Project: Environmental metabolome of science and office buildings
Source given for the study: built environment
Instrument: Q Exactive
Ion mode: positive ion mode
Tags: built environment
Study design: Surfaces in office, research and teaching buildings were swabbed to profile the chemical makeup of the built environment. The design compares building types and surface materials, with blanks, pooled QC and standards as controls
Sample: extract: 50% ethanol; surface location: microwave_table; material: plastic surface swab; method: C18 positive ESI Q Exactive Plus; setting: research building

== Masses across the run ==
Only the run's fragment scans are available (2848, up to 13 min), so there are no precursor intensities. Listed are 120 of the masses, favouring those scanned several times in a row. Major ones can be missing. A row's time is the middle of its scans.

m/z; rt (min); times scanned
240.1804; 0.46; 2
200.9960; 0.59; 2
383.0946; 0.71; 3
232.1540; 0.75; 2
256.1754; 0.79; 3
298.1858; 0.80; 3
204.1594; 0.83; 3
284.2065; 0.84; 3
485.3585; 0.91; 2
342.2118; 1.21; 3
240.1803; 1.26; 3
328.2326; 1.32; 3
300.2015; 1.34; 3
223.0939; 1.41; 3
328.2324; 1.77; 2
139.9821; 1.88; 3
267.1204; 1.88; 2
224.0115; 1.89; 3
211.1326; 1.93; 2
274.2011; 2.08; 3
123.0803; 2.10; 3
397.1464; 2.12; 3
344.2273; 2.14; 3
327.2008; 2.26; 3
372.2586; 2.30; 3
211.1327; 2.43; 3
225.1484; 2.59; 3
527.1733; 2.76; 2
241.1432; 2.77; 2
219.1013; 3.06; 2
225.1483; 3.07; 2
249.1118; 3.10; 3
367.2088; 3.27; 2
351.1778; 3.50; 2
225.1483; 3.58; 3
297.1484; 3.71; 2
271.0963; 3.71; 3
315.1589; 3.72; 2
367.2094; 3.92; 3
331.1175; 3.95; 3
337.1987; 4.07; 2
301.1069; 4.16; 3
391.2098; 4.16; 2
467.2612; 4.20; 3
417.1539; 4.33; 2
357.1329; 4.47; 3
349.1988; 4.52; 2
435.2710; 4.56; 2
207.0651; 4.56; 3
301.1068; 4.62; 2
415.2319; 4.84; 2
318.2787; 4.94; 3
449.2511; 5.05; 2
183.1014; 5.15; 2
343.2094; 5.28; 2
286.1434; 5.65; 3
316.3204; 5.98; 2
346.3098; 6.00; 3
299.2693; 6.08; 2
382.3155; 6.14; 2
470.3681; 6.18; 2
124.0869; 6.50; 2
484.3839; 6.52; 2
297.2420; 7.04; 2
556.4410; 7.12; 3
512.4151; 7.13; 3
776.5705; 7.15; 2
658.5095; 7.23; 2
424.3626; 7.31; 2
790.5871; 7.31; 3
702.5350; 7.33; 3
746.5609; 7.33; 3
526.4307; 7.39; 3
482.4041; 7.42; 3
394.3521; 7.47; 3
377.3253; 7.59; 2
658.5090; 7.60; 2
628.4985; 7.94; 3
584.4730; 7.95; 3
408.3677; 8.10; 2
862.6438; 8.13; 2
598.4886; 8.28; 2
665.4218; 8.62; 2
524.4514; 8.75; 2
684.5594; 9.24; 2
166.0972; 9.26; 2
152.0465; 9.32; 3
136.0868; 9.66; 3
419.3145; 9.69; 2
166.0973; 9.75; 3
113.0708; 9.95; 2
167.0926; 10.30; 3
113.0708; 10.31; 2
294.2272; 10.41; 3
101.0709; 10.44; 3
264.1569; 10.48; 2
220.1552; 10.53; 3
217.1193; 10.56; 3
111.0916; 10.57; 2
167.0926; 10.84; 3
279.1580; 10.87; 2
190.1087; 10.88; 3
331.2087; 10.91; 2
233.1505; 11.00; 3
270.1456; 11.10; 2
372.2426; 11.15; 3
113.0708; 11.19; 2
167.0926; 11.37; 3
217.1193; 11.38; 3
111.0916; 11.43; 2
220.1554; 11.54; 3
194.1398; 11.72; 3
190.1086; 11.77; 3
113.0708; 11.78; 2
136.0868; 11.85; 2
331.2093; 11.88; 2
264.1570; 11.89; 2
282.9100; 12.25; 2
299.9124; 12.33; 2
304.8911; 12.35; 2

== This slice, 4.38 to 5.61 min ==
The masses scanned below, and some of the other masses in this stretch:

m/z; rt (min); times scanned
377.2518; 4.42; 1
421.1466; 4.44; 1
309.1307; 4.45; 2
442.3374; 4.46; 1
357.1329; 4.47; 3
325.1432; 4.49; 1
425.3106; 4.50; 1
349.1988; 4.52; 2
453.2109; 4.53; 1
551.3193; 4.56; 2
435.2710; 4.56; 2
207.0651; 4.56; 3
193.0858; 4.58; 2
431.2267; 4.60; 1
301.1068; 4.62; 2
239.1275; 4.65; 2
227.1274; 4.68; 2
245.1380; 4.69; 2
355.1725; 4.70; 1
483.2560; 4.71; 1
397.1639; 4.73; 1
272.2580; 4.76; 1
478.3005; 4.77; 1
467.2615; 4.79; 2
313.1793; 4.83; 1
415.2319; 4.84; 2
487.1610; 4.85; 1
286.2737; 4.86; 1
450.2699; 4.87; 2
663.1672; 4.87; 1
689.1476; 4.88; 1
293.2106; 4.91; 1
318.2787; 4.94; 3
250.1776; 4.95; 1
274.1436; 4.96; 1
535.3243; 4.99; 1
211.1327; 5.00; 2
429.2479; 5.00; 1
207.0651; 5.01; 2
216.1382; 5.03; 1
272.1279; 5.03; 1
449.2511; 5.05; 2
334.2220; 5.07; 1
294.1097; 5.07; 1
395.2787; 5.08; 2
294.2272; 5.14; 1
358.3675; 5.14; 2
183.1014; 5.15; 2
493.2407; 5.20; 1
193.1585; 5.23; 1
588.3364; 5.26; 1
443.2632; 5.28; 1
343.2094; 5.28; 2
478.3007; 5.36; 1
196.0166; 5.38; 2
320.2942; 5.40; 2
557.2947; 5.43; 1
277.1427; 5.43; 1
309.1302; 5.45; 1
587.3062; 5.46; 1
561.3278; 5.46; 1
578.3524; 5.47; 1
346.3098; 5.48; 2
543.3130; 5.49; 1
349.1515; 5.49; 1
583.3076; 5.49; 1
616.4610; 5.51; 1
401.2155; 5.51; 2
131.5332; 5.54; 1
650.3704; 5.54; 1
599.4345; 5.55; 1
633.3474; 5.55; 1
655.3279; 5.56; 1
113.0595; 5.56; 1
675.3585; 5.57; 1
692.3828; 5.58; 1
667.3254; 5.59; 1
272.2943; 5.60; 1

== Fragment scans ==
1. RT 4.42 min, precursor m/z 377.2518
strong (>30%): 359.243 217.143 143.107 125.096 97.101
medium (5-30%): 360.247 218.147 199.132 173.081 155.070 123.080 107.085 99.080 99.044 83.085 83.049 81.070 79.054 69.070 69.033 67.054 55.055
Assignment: Ion formula probably C19H37O7+.
Peak formulas, by exact mass:
m/z 359.243 C19H35O6+ (loss of H2O)
m/z 217.143 C11H21O4+
m/z 199.132 C11H19O3+
m/z 173.081 C8H13O4+
m/z 155.070 C8H11O3+
m/z 143.107 C8H15O2+
m/z 125.096 C8H13O+
m/z 123.080 C8H11O+
m/z 107.085 C8H11+
m/z 99.080 C6H11O+
m/z 99.044 C5H7O2+
m/z 97.101 C7H13+
m/z 83.085 C6H11+
m/z 83.049 C5H7O+
m/z 81.070 C6H9+
m/z 79.054 C6H7+
m/z 69.070 C5H9+
m/z 69.033 C4H5O+
m/z 67.054 C5H7+
m/z 55.055 C4H7+

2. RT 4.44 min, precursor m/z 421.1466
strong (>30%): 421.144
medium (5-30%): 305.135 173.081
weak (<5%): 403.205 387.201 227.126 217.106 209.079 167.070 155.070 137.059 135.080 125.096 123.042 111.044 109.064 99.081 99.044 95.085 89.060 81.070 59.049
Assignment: Likely formula C19H26O9 ([M+Na]+, ion C19H26NaO9+). (p = 0.80).
Peak formulas, by exact mass:
m/z 421.144 C19H26NaO9+ precursor
m/z 305.135 C15H22NaO5+
m/z 217.106 C10H17O5+
m/z 209.079 C9H14NaO4+
m/z 173.081 C8H13O4+
m/z 167.070 C9H11O3+
m/z 155.070 C8H11O3+
m/z 137.059 C8H9O2+
m/z 135.080 C9H11O+
m/z 125.096 C8H13O+
m/z 123.042 C5H8NaO2+
m/z 111.044 C6H7O2+
m/z 109.064 C7H9O+
m/z 99.081 C6H11O+
m/z 99.044 C5H7O2+
m/z 95.085 C7H11+
m/z 89.060 C4H9O2+
m/z 81.070 C6H9+
m/z 59.049 C3H7O+

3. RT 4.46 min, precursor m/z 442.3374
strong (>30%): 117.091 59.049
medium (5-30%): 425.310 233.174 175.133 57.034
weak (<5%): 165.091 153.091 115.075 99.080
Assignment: Likely PPG (7), CC(O)COC(C)COC(C)COC(C)COC(C)COC(C)COC(C)CO (C21H44O8, [M+NH4]+). (p = 0.84). Likely class: Organooxygen compounds.
Peak formulas, by exact mass:
m/z 425.310 C21H45O8+ (loss of NH3)
m/z 233.174 C12H25O4+
m/z 175.133 C9H19O3+
m/z 117.091 C6H13O2+
m/z 115.075 C6H11O2+
m/z 59.049 C3H7O+
m/z 57.034 C3H5O+
Ranked candidates for C21H44O8 [M+NH4]+:
84% PPG (7), CC(O)COC(C)COC(C)COC(C)COC(C)COC(C)COC(C)CO
3% CC(O)COCC(C)OCC(C)OCC(C)OCC(C)OCC(C)OCC(C)O
13% none of these

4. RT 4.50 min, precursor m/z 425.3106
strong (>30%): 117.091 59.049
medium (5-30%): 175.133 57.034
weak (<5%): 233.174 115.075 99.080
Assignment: Comes out with scan 3, and the two masses fit one molecule, C21H44O8, as [M+NH4]+ there and [M+H]+ here. C21H44O8, seen as [M+H]+. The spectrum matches PPG (7), CC(O)COC(C)COC(C)COC(C)COC(C)COC(C)COC(C)CO (MSI level 2). Compound class: Organic oxygen compounds / Organooxygen compounds.
Peak formulas, by exact mass:
m/z 233.174 C12H25O4+
m/z 175.133 C9H19O3+
m/z 117.091 C6H13O2+
m/z 115.075 C6H11O2+
m/z 99.080 C6H11O+
m/z 59.049 C3H7O+
m/z 57.034 C3H5O+

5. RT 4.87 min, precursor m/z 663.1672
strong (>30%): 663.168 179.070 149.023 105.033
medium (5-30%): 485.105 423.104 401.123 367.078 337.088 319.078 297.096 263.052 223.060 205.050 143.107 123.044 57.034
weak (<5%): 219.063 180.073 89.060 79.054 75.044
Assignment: Ion formula probably C32H32NaO14+. (p = 0.51).
Peak formulas, by exact mass:
m/z 663.168 C32H32NaO14+ precursor
m/z 485.105 C22H22NaO11+
m/z 423.104 C21H20NaO8+
m/z 401.123 C21H21O8+
m/z 367.078 C18H16NaO7+
m/z 337.088 C14H18NaO8+
m/z 319.078 C14H16NaO7+
m/z 297.096 C14H17O7+
m/z 263.052 C11H12NaO6+
m/z 223.060 C11H11O5+
m/z 205.050 C11H9O4+
m/z 179.070 C10H11O3+
m/z 149.023 C8H5O3+
m/z 143.107 C8H15O2+
m/z 123.044 C7H7O2+
m/z 105.033 C7H5O+
m/z 79.054 C6H7+
m/z 75.044 C3H7O2+
m/z 57.034 C3H5O+

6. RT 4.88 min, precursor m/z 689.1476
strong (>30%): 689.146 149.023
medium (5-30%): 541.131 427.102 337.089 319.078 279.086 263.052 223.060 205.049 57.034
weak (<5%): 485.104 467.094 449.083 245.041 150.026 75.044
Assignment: Fragments with one fitting formula: 57.034 C3H5O+. Tentative formulas, best first: C33H30NaO15+, score 0.32. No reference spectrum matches.

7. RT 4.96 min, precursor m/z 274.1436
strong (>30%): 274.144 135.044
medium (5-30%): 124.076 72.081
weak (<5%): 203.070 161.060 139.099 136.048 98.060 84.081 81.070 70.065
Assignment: [M+H]+ of C16H19NO3; best candidate, uncertain: Piperamide-C5:1, O=C(C=CCCc1ccc2c(c1)OCO2)N1CCCC1. (p = 0.65). Likely class: Benzodioxoles.
Peak formulas, by exact mass:
m/z 274.144 C16H20NO3+ precursor
m/z 203.070 C12H11O3+ (loss of C4H9N)
m/z 161.060 C10H9O2+
m/z 135.044 C8H7O2+
m/z 124.076 C7H10NO+
m/z 98.060 C5H8NO+
m/z 72.081 C4H10N+
Ranked candidates for C16H19NO3 [M+H]+:
65% Piperamide-C5:1, O=C(C=CCCc1ccc2c(c1)OCO2)N1CCCC1
35% none of these

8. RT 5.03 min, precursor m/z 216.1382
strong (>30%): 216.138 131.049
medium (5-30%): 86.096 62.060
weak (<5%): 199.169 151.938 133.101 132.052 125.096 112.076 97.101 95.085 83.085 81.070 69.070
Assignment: [M+H]+ of C14H17NO; best candidate, uncertain: N-Cinnamoylpiperidine, O=C(C=Cc1ccccc1)N1CCCCC1. (p = 0.62). Likely class: Cinnamic acids and derivatives.
Peak formulas, by exact mass:
m/z 216.138 C14H18NO+ precursor
m/z 131.049 C9H7O+ (loss of C5H11N)
m/z 112.076 C6H10NO+
m/z 95.085 C7H11+
m/z 86.096 C5H12N+
m/z 81.070 C6H9+
m/z 69.070 C5H9+
m/z 62.060 C2H8NO+
Ranked candidates for C14H17NO [M+H]+:
62% N-Cinnamoylpiperidine, O=C(C=Cc1ccccc1)N1CCCCC1
38% none of these

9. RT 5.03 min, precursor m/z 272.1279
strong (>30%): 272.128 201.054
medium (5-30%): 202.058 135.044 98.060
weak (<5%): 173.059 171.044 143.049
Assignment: Putatively Piperyline (C16H17NO3, [M+H]+): O=C(C=CC=Cc1ccc2c(c1)OCO2)N1CCCC1.
Peak formulas, by exact mass:
m/z 272.128 C16H18NO3+ precursor
m/z 201.054 C12H9O3+ (*C(=O)C=CC=Cc1ccc2c(c1)OCO2)
m/z 173.059 C11H9O2+ (*C=CC=Cc1ccc2c(c1)OCO2)
m/z 171.044 C11H7O2+
m/z 143.049 C10H7O+
m/z 135.044 C8H7O2+
m/z 98.060 C5H8NO+ (*C(=O)N1CCCC1)

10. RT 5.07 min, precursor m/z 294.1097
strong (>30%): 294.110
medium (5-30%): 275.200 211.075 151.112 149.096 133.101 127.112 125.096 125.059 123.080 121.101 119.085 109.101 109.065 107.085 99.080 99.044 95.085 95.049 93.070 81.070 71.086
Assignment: Appears at about the same time as scan 9, and the two masses fit one molecule, C16H17NO3, as [M+H]+ there and [M+Na]+ here. That would make the ion C16H17NNaO3+.
Peak formulas, by exact mass:
m/z 294.110 C16H17NNaO3+ precursor
m/z 211.075 C14H11O2+ (loss of C2H6NNaO)
m/z 151.112 C10H15O+
m/z 149.096 C10H13O+
m/z 133.101 C10H13+
m/z 125.096 C8H13O+
m/z 125.059 C7H9O2+
m/z 123.080 C8H11O+
m/z 121.101 C9H13+
m/z 119.085 C9H11+
m/z 109.101 C8H13+
m/z 109.065 C7H9O+
m/z 107.085 C8H11+
m/z 99.080 C6H11O+
m/z 99.044 C5H7O2+
m/z 95.085 C7H11+
m/z 95.049 C6H7O+
m/z 93.070 C7H9+
m/z 81.070 C6H9+
m/z 71.086 C5H11+

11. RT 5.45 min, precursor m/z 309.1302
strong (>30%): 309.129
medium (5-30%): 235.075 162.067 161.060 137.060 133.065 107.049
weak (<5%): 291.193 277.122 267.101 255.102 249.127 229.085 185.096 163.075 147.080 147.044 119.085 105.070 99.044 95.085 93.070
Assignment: Fragments with one fitting formula: 137.060 C8H9O2+, 119.085 C9H11+, 107.049 C7H7O+, 105.070 C8H9+, 99.044 C5H7O2+, 95.085 C7H11+, 93.070 C7H9+. No formula scored well. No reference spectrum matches.

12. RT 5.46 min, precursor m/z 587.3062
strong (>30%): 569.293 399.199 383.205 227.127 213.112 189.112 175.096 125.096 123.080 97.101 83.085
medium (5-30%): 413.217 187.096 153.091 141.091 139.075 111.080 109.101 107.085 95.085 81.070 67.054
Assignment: Likely formula C29H46O12 ([M+H]+, ion C29H47O12+). (p = 0.78).
Peak formulas, by exact mass:
m/z 413.217 C21H33O8+
m/z 383.205 C20H31O7+
m/z 227.127 C12H19O4+
m/z 213.112 C11H17O4+
m/z 189.112 C9H17O4+
m/z 187.096 C9H15O4+
m/z 175.096 C8H15O4+
m/z 153.091 C9H13O2+
m/z 141.091 C8H13O2+
m/z 139.075 C8H11O2+
m/z 125.096 C8H13O+
m/z 123.080 C8H11O+
m/z 111.080 C7H11O+
m/z 109.101 C8H13+
m/z 107.085 C8H11+
m/z 97.101 C7H13+
m/z 95.085 C7H11+
m/z 83.085 C6H11+
m/z 81.070 C6H9+
m/z 67.054 C5H7+

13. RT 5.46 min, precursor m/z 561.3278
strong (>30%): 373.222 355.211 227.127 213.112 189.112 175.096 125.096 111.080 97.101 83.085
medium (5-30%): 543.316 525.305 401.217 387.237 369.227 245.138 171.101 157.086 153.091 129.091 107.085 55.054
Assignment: Ion formula probably C28H49O11+.
Peak formulas, by exact mass:
m/z 543.316 C28H47O10+ (loss of H2O)
m/z 525.305 C28H45O9+ (loss of 2 H2O)
m/z 401.217 C20H33O8+
m/z 387.237 C20H35O7+
m/z 373.222 C19H33O7+
m/z 369.227 C20H33O6+
m/z 355.211 C19H31O6+
m/z 245.138 C12H21O5+
m/z 227.127 C12H19O4+
m/z 213.112 C11H17O4+
m/z 189.112 C9H17O4+
m/z 175.096 C8H15O4+
m/z 171.101 C9H15O3+
m/z 157.086 C8H13O3+
m/z 153.091 C9H13O2+
m/z 129.091 C7H13O2+
m/z 125.096 C8H13O+
m/z 111.080 C7H11O+
m/z 107.085 C8H11+
m/z 97.101 C7H13+
m/z 83.085 C6H11+
m/z 55.054 C4H7+

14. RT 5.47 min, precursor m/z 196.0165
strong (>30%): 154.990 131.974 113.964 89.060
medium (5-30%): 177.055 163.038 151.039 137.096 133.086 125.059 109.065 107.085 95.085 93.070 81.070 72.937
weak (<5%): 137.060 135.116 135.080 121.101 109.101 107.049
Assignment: Likely iron adduct ion: FeC6H10N3O+. (p = 0.60)

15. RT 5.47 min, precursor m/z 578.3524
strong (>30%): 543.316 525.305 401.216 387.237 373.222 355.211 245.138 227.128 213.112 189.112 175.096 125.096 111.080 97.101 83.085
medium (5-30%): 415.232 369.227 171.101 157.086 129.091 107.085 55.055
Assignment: Ion formula probably C28H52NO11+.
Peak formulas, by exact mass:
m/z 543.316 C28H47O10+ (loss of H2O + NH3)
m/z 525.305 C28H45O9+ (loss of 2 H2O + NH3)
m/z 415.232 C21H35O8+
m/z 401.216 C20H33O8+
m/z 387.237 C20H35O7+
m/z 373.222 C19H33O7+
m/z 369.227 C20H33O6+
m/z 355.211 C19H31O6+
m/z 245.138 C12H21O5+
m/z 227.128 C12H19O4+
m/z 213.112 C11H17O4+
m/z 189.112 C9H17O4+
m/z 175.096 C8H15O4+
m/z 171.101 C9H15O3+
m/z 157.086 C8H13O3+
m/z 129.091 C7H13O2+
m/z 125.096 C8H13O+
m/z 111.080 C7H11O+
m/z 107.085 C8H11+
m/z 97.101 C7H13+
m/z 83.085 C6H11+
m/z 55.055 C4H7+

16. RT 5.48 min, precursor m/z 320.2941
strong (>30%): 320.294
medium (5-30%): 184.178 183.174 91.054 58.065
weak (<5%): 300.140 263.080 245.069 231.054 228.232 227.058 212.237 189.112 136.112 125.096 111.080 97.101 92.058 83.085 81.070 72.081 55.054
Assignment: Likely formula C21H38NO ([M]+, ion C21H38NO+). (p = 0.92). Likely class: Benzene and substituted derivatives.
Peak formulas, by exact mass:
m/z 320.294 C21H38NO+ precursor
m/z 228.232 C14H30NO+ (loss of C7H8)
m/z 212.237 C14H30N+
m/z 183.174 C12H23O+
m/z 136.112 C9H14N+
m/z 125.096 C8H13O+
m/z 111.080 C7H11O+
m/z 97.101 C7H13+
m/z 91.054 C7H7+
m/z 83.085 C6H11+
m/z 81.070 C6H9+
m/z 72.081 C4H10N+
m/z 58.065 C3H8N+
m/z 55.054 C4H7+

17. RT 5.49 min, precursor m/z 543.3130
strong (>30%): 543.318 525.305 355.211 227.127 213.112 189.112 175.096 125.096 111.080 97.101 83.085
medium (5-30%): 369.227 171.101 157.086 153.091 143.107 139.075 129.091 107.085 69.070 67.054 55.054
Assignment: Fragments with one fitting formula: 171.101 C9H15O3+, 157.086 C8H13O3+, 143.107 C8H15O2+, 129.091 C7H13O2+, 125.096 C8H13O+, 111.080 C7H11O+, 107.085 C8H11+, 97.101 C7H13+, 83.085 C6H11+, 69.070 C5H9+, 67.054 C5H7+, 55.054 C4H7+. Tentative formulas, best first: C26H48NaO10+, score 0.32. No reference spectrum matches.

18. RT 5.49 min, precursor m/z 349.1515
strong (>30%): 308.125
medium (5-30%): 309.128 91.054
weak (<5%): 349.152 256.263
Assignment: Fragments with one fitting formula: 91.054 C7H7+. Tentative formulas, best first: C19H20F3N2O+, score 0.28. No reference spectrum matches.

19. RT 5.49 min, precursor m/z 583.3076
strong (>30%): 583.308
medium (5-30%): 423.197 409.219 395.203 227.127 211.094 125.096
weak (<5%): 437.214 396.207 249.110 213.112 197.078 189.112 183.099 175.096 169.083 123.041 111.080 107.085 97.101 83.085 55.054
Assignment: Ion formula probably C28H48NaO11+.
Peak formulas, by exact mass:
m/z 583.308 C28H48NaO11+ precursor
m/z 437.214 C21H34NaO8+
m/z 423.197 C20H32NaO8+
m/z 409.219 C20H34NaO7+
m/z 395.203 C19H32NaO7+
m/z 249.110 C12H18NaO4+
m/z 227.127 C12H19O4+
m/z 213.112 C11H17O4+
m/z 211.094 C9H16NaO4+
m/z 197.078 C8H14NaO4+
m/z 189.112 C9H17O4+
m/z 183.099 C8H16NaO3+
m/z 175.096 C8H15O4+
m/z 169.083 C7H14NaO3+
m/z 125.096 C8H13O+
m/z 123.041 C5H8NaO2+
m/z 111.080 C7H11O+
m/z 107.085 C8H11+
m/z 97.101 C7H13+
m/z 83.085 C6H11+
m/z 55.054 C4H7+

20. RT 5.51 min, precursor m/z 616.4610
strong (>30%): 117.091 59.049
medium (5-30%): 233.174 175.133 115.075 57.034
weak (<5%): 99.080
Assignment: Likely PPG (10), CC(O)COC(C)COC(C)COC(C)COC(C)COC(C)COC(C)COC(C)COC(C)COC(C)CO (C30H62O11, [M+NH4]+). (p = 0.81). Likely class: Organooxygen compounds.
Peak formulas, by exact mass:
m/z 233.174 C12H25O4+
m/z 175.133 C9H19O3+
m/z 117.091 C6H13O2+
m/z 115.075 C6H11O2+
m/z 59.049 C3H7O+
m/z 57.034 C3H5O+
Ranked candidates for C30H62O11 [M+NH4]+:
81% PPG (10), CC(O)COC(C)COC(C)COC(C)COC(C)COC(C)COC(C)COC(C)COC(C)COC(C)CO
6% CC(O)COC(C)COC(C)COC(C)COC(C)COCC(C)OCC(C)OCC(C)OCC(C)OCC(C)O
13% none of these

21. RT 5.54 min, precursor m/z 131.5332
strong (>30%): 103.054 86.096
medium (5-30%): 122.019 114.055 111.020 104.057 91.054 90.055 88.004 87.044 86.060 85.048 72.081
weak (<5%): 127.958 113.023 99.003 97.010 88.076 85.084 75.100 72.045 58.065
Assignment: No formula scored well. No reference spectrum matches.

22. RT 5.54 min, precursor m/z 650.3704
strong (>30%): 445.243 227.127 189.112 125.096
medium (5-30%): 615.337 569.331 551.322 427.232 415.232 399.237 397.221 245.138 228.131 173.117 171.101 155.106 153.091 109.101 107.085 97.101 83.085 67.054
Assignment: Fragments with one fitting formula: 173.117 C9H17O3+, 171.101 C9H15O3+, 155.106 C9H15O2+, 125.096 C8H13O+, 109.101 C8H13+, 107.085 C8H11+, 97.101 C7H13+, 83.085 C6H11+, 67.054 C5H7+. No formula scored well. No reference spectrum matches.

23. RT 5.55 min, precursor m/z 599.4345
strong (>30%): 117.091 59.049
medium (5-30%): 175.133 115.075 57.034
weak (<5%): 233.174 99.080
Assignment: Comes out with scan 20, and the two masses fit one molecule, C30H62O11, as [M+NH4]+ there and [M+H]+ here. Level 2: PPG (10) | C30H62O11 | [M+H]+ | CC(O)COC(C)COC(C)COC(C)COC(C)COC(C)COC(C)COC(C)COC(C)COC(C)CO.
Peak formulas, by exact mass:
m/z 233.174 C12H25O4+
m/z 175.133 C9H19O3+
m/z 117.091 C6H13O2+
m/z 115.075 C6H11O2+
m/z 99.080 C6H11O+
m/z 59.049 C3H7O+
m/z 57.034 C3H5O+

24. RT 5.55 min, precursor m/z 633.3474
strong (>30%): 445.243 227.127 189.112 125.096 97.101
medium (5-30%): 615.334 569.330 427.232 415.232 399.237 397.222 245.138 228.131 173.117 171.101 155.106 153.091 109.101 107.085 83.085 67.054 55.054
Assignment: Ion formula probably C31H53O13+. This ion alone may not settle the call. (p = 0.68).
Peak formulas, by exact mass:
m/z 569.330 C30H49O10+ (loss of CH2O2 + H2O)
m/z 445.243 C22H37O9+
m/z 427.232 C22H35O8+
m/z 415.232 C21H35O8+
m/z 399.237 C21H35O7+
m/z 397.222 C21H33O7+
m/z 245.138 C12H21O5+
m/z 227.127 C12H19O4+
m/z 189.112 C9H17O4+
m/z 173.117 C9H17O3+
m/z 171.101 C9H15O3+
m/z 155.106 C9H15O2+
m/z 153.091 C9H13O2+
m/z 125.096 C8H13O+
m/z 109.101 C8H13+
m/z 107.085 C8H11+
m/z 97.101 C7H13+
m/z 83.085 C6H11+
m/z 67.054 C5H7+
m/z 55.054 C4H7+

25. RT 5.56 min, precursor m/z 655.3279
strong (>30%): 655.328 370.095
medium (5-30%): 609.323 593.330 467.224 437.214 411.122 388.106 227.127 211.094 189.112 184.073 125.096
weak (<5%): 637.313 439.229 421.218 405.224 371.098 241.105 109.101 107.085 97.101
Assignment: Ion formula probably C31H52NaO13+. This ion alone may not settle the call. (p = 0.66).
Peak formulas, by exact mass:
m/z 655.328 C31H52NaO13+ precursor
m/z 609.323 C30H50NaO11+ (loss of CH2O2)
m/z 593.330 C30H50NaO10+ (loss of CH2O3)
m/z 467.224 C22H36NaO9+
m/z 439.229 C21H36NaO8+
m/z 437.214 C21H34NaO8+
m/z 421.218 C21H34NaO7+
m/z 405.224 C21H34NaO6+
m/z 241.105 C10H18NaO5+
m/z 227.127 C12H19O4+
m/z 211.094 C9H16NaO4+
m/z 189.112 C9H17O4+
m/z 125.096 C8H13O+
m/z 109.101 C8H13+
m/z 107.085 C8H11+
m/z 97.101 C7H13+

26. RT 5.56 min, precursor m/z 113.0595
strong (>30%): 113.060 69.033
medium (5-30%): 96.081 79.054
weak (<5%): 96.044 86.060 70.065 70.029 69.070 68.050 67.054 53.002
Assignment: [M+H-H2O]+ of C6H10O3; best candidate, uncertain: (Hydroxyethyl)methacrylate, C=C(C)C(=O)OCCO. (p = 0.67).
Peak formulas, by exact mass:
m/z 113.060 C6H9O2+ precursor
m/z 69.070 C5H9+ (loss of CO2)
m/z 69.033 C4H5O+ (loss of C2H4O)
Ranked candidates for C6H10O3 [M+H-H2O]+:
67% (Hydroxyethyl)methacrylate, C=C(C)C(=O)OCCO
33% none of these

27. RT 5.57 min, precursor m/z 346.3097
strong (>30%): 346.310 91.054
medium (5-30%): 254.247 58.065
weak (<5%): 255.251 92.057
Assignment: [M]+ of C23H40NO; a weak lead is CC(=O)CCCCCCCCCCCC[N+](C)(C)Cc1ccccc1 or something close to it. (p = 0.62). Likely class: Benzene and substituted derivatives.
Peak formulas, by exact mass:
m/z 346.310 C23H40NO+ precursor
m/z 254.247 C16H32NO+ (loss of C7H8)
m/z 91.054 C7H7+
m/z 58.065 C3H8N+

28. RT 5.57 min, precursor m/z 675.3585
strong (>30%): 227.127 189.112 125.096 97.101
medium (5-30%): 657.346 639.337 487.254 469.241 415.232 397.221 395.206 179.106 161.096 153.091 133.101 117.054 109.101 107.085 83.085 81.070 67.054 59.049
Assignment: Likely formula C33H54O14 ([M+H]+, ion C33H55O14+). A better scan would help confirm this. (p = 0.74).
Peak formulas, by exact mass:
m/z 657.346 C33H53O13+ (loss of H2O)
m/z 639.337 C33H51O12+ (loss of 2 H2O)
m/z 487.254 C24H39O10+
m/z 415.232 C21H35O8+
m/z 397.221 C21H33O7+
m/z 395.206 C21H31O7+
m/z 227.127 C12H19O4+
m/z 189.112 C9H17O4+
m/z 179.106 C11H15O2+
m/z 161.096 C11H13O+
m/z 153.091 C9H13O2+
m/z 133.101 C10H13+
m/z 125.096 C8H13O+
m/z 117.054 C5H9O3+
m/z 109.101 C8H13+
m/z 107.085 C8H11+
m/z 97.101 C7H13+
m/z 83.085 C6H11+
m/z 81.070 C6H9+
m/z 67.054 C5H7+
m/z 59.049 C3H7O+

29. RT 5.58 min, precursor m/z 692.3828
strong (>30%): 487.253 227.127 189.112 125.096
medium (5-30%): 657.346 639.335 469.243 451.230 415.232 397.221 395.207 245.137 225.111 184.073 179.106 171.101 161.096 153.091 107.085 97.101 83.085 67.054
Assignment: Comes out with scan 28, and together they fit one molecule, C33H54O14, as [M+H]+ there and [M+NH4]+ here. Without that clue: Precursor loses H2O + NH3 to 657.346. Fragments with one fitting formula: 171.101 C9H15O3+, 125.096 C8H13O+, 107.085 C8H11+, 97.101 C7H13+, 83.085 C6H11+, 67.054 C5H7+. Tentative formulas, best first: C33H58NO14+, score 0.17. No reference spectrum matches.

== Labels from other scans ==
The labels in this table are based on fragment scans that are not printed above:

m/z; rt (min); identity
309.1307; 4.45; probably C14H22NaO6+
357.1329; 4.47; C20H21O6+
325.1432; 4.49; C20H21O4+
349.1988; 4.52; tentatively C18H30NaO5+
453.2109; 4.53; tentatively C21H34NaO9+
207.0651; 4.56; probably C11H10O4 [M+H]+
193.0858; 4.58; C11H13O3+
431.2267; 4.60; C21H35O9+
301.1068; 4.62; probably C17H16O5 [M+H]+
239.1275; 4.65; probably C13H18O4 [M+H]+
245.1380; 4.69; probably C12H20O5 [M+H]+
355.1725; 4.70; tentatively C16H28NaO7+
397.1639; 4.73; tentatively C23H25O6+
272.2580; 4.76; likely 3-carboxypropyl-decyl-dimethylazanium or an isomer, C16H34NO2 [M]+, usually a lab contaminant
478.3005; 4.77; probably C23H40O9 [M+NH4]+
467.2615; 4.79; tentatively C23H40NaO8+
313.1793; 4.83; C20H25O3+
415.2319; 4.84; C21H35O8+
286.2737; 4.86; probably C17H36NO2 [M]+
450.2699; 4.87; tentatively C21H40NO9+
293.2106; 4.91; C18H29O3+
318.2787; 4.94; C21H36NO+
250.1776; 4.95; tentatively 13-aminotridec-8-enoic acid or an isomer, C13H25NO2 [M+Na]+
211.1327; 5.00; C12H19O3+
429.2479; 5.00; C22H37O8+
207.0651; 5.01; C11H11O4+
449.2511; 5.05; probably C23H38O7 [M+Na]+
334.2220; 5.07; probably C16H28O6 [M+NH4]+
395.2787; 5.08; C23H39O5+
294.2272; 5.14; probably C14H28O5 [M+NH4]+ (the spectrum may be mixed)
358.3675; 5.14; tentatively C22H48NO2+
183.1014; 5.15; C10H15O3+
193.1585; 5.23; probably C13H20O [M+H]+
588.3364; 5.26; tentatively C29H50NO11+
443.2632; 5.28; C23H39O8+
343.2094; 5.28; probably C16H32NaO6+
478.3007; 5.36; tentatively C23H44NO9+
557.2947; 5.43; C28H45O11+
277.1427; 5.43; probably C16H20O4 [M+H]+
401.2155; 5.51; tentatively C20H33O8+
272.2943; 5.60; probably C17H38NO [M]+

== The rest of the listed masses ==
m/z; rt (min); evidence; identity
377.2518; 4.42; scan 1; tentatively C19H37O7+
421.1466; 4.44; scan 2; probably C19H26O9 [M+Na]+
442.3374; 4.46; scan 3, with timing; probably [M+NH4]+ of the molecule that gives 425.3106 (putatively PPG (7)), usually a lab contaminant
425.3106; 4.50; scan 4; putatively PPG (7), C21H44O8 [M+H]+, usually a lab contaminant
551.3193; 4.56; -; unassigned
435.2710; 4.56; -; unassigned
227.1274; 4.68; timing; probably [M+H-H2O]+ of the molecule that gives 245.1380 (C12H20O5)
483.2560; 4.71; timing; probably [M+Na]+ of the molecule that gives 478.3005 (C23H40O9)
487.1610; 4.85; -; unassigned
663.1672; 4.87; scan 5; tentatively C32H32NaO14+
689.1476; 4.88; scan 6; unassigned
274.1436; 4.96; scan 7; tentatively Piperamide-C5:1, C16H19NO3 [M+H]+
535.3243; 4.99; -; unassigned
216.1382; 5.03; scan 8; tentatively N-Cinnamoylpiperidine, C14H17NO [M+H]+
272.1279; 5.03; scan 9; putatively Piperyline, C16H17NO3 [M+H]+
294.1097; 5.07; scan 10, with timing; probably [M+Na]+ of the molecule that gives 272.1279 (putatively Piperyline)
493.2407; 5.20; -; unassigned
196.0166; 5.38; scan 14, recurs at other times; probably an iron adduct ion (perhaps background, or a peak's tail)
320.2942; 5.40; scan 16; probably C21H38NO [M]+
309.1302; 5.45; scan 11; unassigned
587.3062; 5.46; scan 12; probably C29H46O12 [M+H]+
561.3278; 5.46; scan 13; tentatively C28H49O11+
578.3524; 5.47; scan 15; tentatively C28H52NO11+
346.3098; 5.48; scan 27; tentatively CC(=O)CCCCCCCCCCCC[N+](C)(C)Cc1ccccc1 or an isomer, C23H40NO [M]+, usually a lab contaminant
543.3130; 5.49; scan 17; unassigned
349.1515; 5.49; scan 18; unassigned
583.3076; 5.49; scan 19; tentatively C28H48NaO11+
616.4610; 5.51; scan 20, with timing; probably [M+NH4]+ of the molecule that gives 599.4345 (putatively PPG (10)), usually a lab contaminant
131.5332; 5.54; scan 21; unassigned
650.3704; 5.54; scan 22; unassigned
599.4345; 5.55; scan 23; putatively PPG (10), C30H62O11 [M+H]+, usually a lab contaminant
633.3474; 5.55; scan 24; tentatively C31H53O13+
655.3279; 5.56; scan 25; tentatively C31H52NaO13+
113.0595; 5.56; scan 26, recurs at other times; tentatively (Hydroxyethyl)methacrylate, C6H10O3 [M+H-H2O]+, usually a lab contaminant (perhaps background, or a peak's tail)
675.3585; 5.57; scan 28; probably C33H54O14 [M+H]+
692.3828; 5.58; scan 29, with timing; probably [M+NH4]+ of the molecule that gives 675.3585 (C33H54O14)
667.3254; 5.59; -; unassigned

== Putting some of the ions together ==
- At 4.50 min, 2 masses probably come from one molecule, putatively PPG (7) (C21H44O8), usually a lab contaminant: 425.3106 [M+H]+ and 442.3374 [M+NH4]+.
- At 4.69 min, 2 masses probably come from one molecule, C12H20O5: 245.1380 [M+H]+ and 227.1274 [M+H-H2O]+.
- At 4.77 min, 2 masses probably come from one molecule, C23H40O9: 478.3005 [M+NH4]+ and 483.2560 [M+Na]+.
- At 5.03 min, 2 masses probably come from one molecule, putatively Piperyline (C16H17NO3): 272.1279 [M+H]+ and 294.1097 [M+Na]+.
- At 5.55 min, 2 masses probably come from one molecule, putatively PPG (10) (C30H62O11), usually a lab contaminant: 599.4345 [M+H]+ and 616.4610 [M+NH4]+.
- At 5.57 min, 2 masses probably come from one molecule, C33H54O14: 675.3585 [M+H]+ and 692.3828 [M+NH4]+.